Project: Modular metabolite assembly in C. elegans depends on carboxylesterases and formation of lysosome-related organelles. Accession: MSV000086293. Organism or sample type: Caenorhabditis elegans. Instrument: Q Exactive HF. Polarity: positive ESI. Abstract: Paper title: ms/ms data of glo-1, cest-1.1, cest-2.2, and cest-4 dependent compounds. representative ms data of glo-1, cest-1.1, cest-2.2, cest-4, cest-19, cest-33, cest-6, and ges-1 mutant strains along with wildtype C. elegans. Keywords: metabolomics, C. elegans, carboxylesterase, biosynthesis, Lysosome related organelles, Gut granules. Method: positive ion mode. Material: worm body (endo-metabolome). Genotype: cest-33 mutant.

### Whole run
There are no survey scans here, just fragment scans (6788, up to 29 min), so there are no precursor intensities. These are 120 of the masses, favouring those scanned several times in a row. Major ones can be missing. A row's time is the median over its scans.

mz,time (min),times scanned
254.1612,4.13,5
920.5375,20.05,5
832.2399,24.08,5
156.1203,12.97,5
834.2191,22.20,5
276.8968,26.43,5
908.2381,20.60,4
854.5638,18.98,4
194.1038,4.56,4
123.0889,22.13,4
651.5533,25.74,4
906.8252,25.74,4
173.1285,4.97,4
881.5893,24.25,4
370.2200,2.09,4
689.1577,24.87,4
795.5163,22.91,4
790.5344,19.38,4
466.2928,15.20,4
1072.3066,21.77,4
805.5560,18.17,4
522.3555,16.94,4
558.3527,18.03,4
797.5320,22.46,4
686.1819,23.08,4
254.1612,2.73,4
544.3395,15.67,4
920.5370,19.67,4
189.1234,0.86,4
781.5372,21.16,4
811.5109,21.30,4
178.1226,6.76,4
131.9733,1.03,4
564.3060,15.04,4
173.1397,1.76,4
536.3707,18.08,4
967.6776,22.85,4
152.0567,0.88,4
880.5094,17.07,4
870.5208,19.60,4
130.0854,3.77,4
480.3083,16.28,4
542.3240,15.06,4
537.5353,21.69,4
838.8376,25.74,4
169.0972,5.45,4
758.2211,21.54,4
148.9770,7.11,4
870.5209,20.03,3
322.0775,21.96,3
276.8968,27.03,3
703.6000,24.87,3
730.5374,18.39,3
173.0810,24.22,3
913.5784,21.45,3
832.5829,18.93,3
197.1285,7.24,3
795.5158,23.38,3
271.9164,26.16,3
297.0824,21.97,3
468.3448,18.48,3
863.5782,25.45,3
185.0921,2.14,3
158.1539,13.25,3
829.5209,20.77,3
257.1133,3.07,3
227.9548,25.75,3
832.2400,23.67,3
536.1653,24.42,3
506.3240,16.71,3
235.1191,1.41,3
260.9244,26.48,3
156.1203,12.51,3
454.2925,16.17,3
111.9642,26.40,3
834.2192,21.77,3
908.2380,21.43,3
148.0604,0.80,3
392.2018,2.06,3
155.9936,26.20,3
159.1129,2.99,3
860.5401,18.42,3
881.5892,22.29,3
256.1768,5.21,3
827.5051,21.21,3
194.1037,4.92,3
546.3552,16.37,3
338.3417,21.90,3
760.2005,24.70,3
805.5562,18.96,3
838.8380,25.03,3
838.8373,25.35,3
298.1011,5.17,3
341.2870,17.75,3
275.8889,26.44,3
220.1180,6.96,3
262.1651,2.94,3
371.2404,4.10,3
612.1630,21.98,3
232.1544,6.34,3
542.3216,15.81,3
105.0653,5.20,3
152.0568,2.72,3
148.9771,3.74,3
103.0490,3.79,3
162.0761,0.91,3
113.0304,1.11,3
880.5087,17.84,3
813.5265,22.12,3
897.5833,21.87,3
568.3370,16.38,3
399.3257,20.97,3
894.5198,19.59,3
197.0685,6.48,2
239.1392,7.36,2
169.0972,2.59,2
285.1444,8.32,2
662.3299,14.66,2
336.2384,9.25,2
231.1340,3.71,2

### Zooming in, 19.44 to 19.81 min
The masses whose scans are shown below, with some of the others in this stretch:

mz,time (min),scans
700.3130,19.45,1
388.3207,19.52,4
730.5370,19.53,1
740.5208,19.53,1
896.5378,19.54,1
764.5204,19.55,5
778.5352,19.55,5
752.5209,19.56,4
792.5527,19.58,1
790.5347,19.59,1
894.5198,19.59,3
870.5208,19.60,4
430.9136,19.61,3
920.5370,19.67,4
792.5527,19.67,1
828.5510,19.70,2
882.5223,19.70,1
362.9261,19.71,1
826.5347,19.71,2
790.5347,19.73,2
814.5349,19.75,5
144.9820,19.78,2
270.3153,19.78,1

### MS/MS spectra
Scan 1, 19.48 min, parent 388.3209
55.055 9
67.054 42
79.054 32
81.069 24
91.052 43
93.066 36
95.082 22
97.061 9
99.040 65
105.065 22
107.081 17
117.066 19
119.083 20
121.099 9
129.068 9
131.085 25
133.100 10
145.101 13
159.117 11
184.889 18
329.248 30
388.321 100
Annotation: Fragments with one fitting formula: 133.100 C10H13+, 131.085 C10H11+, 107.081 C3H11N2O2+, 105.065 C3H9N2O2+, 81.069 C6H9+.

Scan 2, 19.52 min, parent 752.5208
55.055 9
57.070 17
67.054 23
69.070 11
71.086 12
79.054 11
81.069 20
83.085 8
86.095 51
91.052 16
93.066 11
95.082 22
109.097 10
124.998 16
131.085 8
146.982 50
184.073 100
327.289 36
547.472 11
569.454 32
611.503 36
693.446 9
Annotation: Tentative composition C40H76NNaO8P+. Confidence 0.56. Class: Glycerophospholipids.
Fragment ions:
  m/z 569.454 C37H61O4+
  m/z 547.472 C38H61NO+•
  m/z 327.289 C23H37N+•
  m/z 146.982 C2H5NaO4P+
  m/z 131.085 C10H11+
  m/z 86.095 C5H12N+
  m/z 83.085 C6H11+
  m/z 81.069 C6H9+
  m/z 79.054 C6H7+
  m/z 71.086 C5H11+
  m/z 69.070 C5H9+
  m/z 67.054 C5H7+
  m/z 57.070 C4H9+
  m/z 55.055 C4H7+

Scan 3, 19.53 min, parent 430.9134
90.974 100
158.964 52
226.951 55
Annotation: Likely salt cluster ion. Confidence 0.84.

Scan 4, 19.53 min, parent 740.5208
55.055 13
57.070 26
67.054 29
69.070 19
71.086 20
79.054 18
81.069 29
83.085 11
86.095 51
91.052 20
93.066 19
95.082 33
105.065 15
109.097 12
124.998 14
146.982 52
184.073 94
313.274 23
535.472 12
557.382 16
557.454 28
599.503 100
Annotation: Ion formula C41H75NO8P+; adduct and structure open.

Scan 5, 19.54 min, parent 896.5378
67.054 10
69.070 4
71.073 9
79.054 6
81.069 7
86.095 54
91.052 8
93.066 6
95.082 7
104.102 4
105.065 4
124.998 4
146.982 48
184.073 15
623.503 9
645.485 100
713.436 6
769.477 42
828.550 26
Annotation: Tentative composition C49H80NNaO10P+. Another ion of the same compound would help confirm this. Confidence 0.62.
Fragment ions:
  m/z 828.550 C48H79NO8P+ (CHNaO2 lost)
  m/z 769.477 C45H70O8P+
  m/z 645.485 C43H65O4+
  m/z 146.982 C2H5NaO4P+
  m/z 86.095 C5H12N+
  m/z 81.069 C6H9+
  m/z 79.054 C6H7+
  m/z 69.070 C5H9+
  m/z 67.054 C5H7+

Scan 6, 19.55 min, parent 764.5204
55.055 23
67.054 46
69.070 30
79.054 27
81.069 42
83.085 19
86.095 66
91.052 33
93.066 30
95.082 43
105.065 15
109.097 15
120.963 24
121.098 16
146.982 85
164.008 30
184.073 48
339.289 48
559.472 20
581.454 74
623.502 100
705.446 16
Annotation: Tentative composition C41H76NNaO8P+. Confidence 0.74. Class: Glycerophospholipids.
Fragment ions:
  m/z 581.454 C38H61O4+
  m/z 559.472 C39H61NO+•
  m/z 339.289 C24H37N+•
  m/z 146.982 C2H5NaO4P+
  m/z 86.095 C5H12N+
  m/z 83.085 C6H11+
  m/z 81.069 C6H9+
  m/z 79.054 C6H7+
  m/z 69.070 C5H9+
  m/z 67.054 C5H7+
  m/z 55.055 C4H7+

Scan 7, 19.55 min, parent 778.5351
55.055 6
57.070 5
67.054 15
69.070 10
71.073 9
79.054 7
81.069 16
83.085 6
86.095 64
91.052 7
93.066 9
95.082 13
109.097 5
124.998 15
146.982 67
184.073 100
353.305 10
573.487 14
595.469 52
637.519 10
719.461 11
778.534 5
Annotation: Ion formula C42H78NNaO8P+; adduct and structure open. Confidence 0.97.
Fragment ions:
  m/z 778.534 C42H78NNaO8P+ (precursor)
  m/z 595.469 C39H63O4+
  m/z 573.487 C40H63NO+•
  m/z 146.982 C2H5NaO4P+
  m/z 86.095 C5H12N+
  m/z 83.085 C6H11+
  m/z 81.069 C6H9+
  m/z 79.054 C6H7+
  m/z 69.070 C5H9+
  m/z 67.054 C5H7+
  m/z 57.070 C4H9+
  m/z 55.055 C4H7+

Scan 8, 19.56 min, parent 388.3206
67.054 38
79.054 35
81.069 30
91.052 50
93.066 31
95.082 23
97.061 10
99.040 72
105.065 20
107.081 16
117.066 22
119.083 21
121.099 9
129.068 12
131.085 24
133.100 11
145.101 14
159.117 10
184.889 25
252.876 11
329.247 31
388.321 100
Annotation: Fragments with one fitting formula: 133.100 C10H13+, 131.085 C10H11+, 107.081 C3H11N2O2+, 105.065 C3H9N2O2+, 81.069 C6H9+.

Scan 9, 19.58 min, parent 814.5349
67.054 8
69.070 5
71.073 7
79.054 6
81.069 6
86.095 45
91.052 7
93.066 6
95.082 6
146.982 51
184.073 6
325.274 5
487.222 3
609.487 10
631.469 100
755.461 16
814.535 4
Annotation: Likely formula C45H78NO8P ([M+Na]+, ion C45H78NNaO8P+). Confidence 0.87.
Fragment ions:
  m/z 814.535 C45H78NNaO8P+ (precursor)
  m/z 631.469 C42H63O4+
  m/z 609.487 C43H63NO+•
  m/z 146.982 C2H5NaO4P+
  m/z 86.095 C5H12N+
  m/z 81.069 C6H9+
  m/z 79.054 C6H7+
  m/z 69.070 C5H9+
  m/z 67.054 C5H7+

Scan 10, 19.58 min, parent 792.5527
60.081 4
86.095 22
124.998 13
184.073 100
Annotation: Ion formula C45H79NO8P+; adduct and structure open. Another ion of the same compound would help confirm this.

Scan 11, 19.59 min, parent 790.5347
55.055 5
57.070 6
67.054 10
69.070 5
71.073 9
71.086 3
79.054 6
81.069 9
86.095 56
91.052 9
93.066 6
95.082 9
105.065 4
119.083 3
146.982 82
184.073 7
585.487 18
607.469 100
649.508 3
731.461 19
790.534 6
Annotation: Likely formula C43H78NO8P ([M+Na]+, ion C43H78NNaO8P+). Confidence 0.90. Class: Glycerophospholipids.
Fragment ions:
  m/z 790.534 C43H78NNaO8P+ (precursor)
  m/z 607.469 C40H63O4+
  m/z 585.487 C41H63NO+•
  m/z 146.982 C2H5NaO4P+
  m/z 86.095 C5H12N+
  m/z 81.069 C6H9+
  m/z 79.054 C6H7+
  m/z 69.070 C5H9+
  m/z 67.054 C5H7+
  m/z 57.070 C4H9+
  m/z 55.055 C4H7+

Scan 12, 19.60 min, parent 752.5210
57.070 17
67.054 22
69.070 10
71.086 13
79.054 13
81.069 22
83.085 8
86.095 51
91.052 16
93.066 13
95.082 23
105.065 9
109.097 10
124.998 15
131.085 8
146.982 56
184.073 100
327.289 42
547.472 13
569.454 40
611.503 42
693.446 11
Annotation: Tentative composition C40H76NNaO8P+. Confidence 0.74. Class: Glycerophospholipids.
Fragment ions:
  m/z 569.454 C37H61O4+
  m/z 547.472 C38H61NO+•
  m/z 327.289 C23H37N+•
  m/z 146.982 C2H5NaO4P+
  m/z 131.085 C10H11+
  m/z 86.095 C5H12N+
  m/z 83.085 C6H11+
  m/z 81.069 C6H9+
  m/z 79.054 C6H7+
  m/z 71.086 C5H11+
  m/z 69.070 C5H9+
  m/z 67.054 C5H7+
  m/z 57.070 C4H9+

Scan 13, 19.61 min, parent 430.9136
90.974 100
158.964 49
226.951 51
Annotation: Likely salt cluster ion. Confidence 0.84.

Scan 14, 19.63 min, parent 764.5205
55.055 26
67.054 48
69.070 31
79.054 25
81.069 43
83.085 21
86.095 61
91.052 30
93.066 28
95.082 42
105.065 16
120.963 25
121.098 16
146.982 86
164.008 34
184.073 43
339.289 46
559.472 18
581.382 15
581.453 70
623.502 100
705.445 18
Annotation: Tentative composition C41H76NNaO8P+. Confidence 0.72. Class: Glycerophospholipids. A better scan would help confirm this.
Fragment ions:
  m/z 581.453 C38H61O4+
  m/z 581.382 C32H56NO6P+•
  m/z 559.472 C39H61NO+•
  m/z 339.289 C24H37N+•
  m/z 146.982 C2H5NaO4P+
  m/z 86.095 C5H12N+
  m/z 83.085 C6H11+
  m/z 81.069 C6H9+
  m/z 79.054 C6H7+
  m/z 69.070 C5H9+
  m/z 67.054 C5H7+
  m/z 55.055 C4H7+

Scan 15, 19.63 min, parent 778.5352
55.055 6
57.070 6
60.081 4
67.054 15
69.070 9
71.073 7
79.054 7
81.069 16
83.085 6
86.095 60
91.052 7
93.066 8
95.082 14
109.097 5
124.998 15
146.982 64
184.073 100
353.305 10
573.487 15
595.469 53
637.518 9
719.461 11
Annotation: Ion formula C42H78NNaO8P+; adduct and structure open. Confidence 0.97.
Fragment ions:
  m/z 595.469 C39H63O4+
  m/z 573.487 C40H63NO+•
  m/z 353.305 C25H39N+•
  m/z 146.982 C2H5NaO4P+
  m/z 86.095 C5H12N+
  m/z 83.085 C6H11+
  m/z 81.069 C6H9+
  m/z 79.054 C6H7+
  m/z 69.070 C5H9+
  m/z 67.054 C5H7+
  m/z 60.081 C3H10N+
  m/z 57.070 C4H9+
  m/z 55.055 C4H7+

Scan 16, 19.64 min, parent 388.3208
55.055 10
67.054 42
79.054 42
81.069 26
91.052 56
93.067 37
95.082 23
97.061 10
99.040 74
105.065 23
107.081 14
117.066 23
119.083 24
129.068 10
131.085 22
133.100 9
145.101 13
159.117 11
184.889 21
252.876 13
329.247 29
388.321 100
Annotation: Fragments with one fitting formula: 133.100 C10H13+, 131.085 C10H11+, 107.081 C3H11N2O2+, 105.065 C3H9N2O2+, 81.069 C6H9+.

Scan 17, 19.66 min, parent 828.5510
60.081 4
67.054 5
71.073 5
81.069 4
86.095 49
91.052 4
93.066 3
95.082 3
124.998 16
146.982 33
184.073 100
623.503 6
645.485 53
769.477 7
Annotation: Tentative composition C46H80NNaO8P+.

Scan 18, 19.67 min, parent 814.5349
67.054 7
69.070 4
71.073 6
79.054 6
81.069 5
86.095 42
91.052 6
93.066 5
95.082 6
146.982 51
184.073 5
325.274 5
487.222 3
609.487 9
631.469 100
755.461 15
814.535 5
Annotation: Likely formula C45H78NO8P ([M+Na]+, ion C45H78NNaO8P+). Confidence 0.87. Class: Glycerophospholipids.
Fragment ions:
  m/z 814.535 C45H78NNaO8P+ (precursor)
  m/z 631.469 C42H63O4+
  m/z 146.982 C2H5NaO4P+
  m/z 86.095 C5H12N+
  m/z 81.069 C6H9+
  m/z 79.054 C6H7+
  m/z 69.070 C5H9+
  m/z 67.054 C5H7+

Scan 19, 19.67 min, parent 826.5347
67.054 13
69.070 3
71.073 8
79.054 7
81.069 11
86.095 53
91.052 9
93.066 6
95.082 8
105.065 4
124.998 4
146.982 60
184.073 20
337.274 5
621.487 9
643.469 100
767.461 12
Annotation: Likely formula C46H78NO8P ([M+Na]+, ion C46H78NNaO8P+). Confidence 0.82. Class: Glycerophospholipids.
Fragment ions:
  m/z 643.469 C43H63O4+
  m/z 146.982 C2H5NaO4P+
  m/z 86.095 C5H12N+
  m/z 81.069 C6H9+
  m/z 79.054 C6H7+
  m/z 67.054 C5H7+

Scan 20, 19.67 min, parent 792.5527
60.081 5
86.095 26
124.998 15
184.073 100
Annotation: Ion formula C45H79NO8P+; adduct and structure open. Another ion of the same compound would help confirm this.

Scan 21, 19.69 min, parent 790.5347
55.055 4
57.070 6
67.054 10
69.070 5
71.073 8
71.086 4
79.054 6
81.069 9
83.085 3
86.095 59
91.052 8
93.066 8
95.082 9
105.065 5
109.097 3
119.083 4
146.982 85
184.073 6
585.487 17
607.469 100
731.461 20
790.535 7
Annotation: Likely formula C43H78NO8P ([M+Na]+, ion C43H78NNaO8P+). Confidence 0.90. Class: Glycerophospholipids.
Fragment ions:
  m/z 790.535 C43H78NNaO8P+ (precursor)
  m/z 607.469 C40H63O4+
  m/z 585.487 C41H63NO+•
  m/z 146.982 C2H5NaO4P+
  m/z 86.095 C5H12N+
  m/z 81.069 C6H9+
  m/z 79.054 C6H7+
  m/z 71.086 C5H11+
  m/z 69.070 C5H9+
  m/z 67.054 C5H7+
  m/z 57.070 C4H9+
  m/z 55.055 C4H7+

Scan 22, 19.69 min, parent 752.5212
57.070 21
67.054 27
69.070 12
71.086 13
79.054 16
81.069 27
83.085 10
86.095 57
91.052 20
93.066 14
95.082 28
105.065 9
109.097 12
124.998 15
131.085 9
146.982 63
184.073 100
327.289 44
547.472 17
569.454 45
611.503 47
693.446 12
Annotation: Tentative composition C40H76NNaO8P+. A better scan would help confirm this. Confidence 0.72.
Fragment ions:
  m/z 569.454 C37H61O4+
  m/z 547.472 C38H61NO+•
  m/z 327.289 C23H37N+•
  m/z 146.982 C2H5NaO4P+
  m/z 131.085 C10H11+
  m/z 86.095 C5H12N+
  m/z 83.085 C6H11+
  m/z 81.069 C6H9+
  m/z 79.054 C6H7+
  m/z 71.086 C5H11+
  m/z 69.070 C5H9+
  m/z 67.054 C5H7+
  m/z 57.070 C4H9+

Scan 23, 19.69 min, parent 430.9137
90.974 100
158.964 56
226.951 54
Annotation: Likely salt cluster ion. Confidence 0.84.

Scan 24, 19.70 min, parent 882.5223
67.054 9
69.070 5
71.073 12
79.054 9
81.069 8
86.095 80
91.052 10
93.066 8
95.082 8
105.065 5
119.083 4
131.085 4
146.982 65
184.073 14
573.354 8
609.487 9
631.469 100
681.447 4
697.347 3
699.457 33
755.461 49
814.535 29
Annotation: Fragments with one fitting formula: 105.065 C3H9N2O2+, 81.069 C6H9+.

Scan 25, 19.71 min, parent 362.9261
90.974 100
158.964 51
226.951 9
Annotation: Likely salt cluster ion. Confidence 0.94.

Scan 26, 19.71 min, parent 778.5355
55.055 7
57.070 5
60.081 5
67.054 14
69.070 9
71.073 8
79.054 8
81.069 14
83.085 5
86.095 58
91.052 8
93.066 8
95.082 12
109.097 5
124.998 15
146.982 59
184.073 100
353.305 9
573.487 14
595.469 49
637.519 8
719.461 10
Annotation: Ion formula C42H78NNaO8P+; adduct and structure open. Confidence 0.97. Class: Glycerophospholipids.
Fragment ions:
  m/z 595.469 C39H63O4+
  m/z 573.487 C40H63NO+•
  m/z 146.982 C2H5NaO4P+
  m/z 86.095 C5H12N+
  m/z 83.085 C6H11+
  m/z 81.069 C6H9+
  m/z 79.054 C6H7+
  m/z 69.070 C5H9+
  m/z 67.054 C5H7+
  m/z 60.081 C3H10N+
  m/z 57.070 C4H9+
  m/z 55.055 C4H7+

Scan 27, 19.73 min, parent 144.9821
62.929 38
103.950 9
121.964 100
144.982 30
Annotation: Likely inorganic or metal-containing ion. Confidence 0.80.

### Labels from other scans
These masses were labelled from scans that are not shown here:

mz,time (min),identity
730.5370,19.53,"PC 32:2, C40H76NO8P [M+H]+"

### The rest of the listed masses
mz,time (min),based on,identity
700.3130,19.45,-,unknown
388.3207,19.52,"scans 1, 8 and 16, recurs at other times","unknown (perhaps background, or a peak's tail)"
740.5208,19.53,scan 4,probably C41H75NO8P+
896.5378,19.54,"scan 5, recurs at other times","tentatively C49H80NNaO10P+ (perhaps background, or a peak's tail)"
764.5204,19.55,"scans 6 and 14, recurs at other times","tentatively C41H76NNaO8P+ (perhaps background, or a peak's tail)"
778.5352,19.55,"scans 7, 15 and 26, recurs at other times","C42H78NNaO8P+ (perhaps background, or a peak's tail)"
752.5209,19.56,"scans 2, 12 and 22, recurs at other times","tentatively C40H76NNaO8P+ (perhaps background, or a peak's tail)"
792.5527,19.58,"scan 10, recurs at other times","probably C45H79NO8P+ (perhaps background, or a peak's tail)"
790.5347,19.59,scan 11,probably C43H78NO8P [M+Na]+
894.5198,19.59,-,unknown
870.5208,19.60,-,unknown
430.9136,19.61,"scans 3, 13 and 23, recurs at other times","probably a salt cluster ion (perhaps background, or a peak's tail)"
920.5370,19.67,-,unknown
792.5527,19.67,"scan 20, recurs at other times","probably C45H79NO8P+ (perhaps background, or a peak's tail)"
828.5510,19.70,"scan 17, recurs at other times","tentatively C46H80NNaO8P+ (perhaps background, or a peak's tail)"
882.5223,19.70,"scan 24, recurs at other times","unknown (perhaps background, or a peak's tail)"
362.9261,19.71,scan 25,probably a salt cluster ion
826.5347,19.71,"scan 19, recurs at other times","probably C46H78NO8P [M+Na]+ (perhaps background, or a peak's tail)"
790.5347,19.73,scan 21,probably C43H78NO8P [M+Na]+
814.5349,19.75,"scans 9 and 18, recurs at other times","probably C45H78NO8P [M+Na]+ (perhaps background, or a peak's tail)"
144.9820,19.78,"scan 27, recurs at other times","probably an inorganic or metal-containing ion (perhaps background, or a peak's tail)"
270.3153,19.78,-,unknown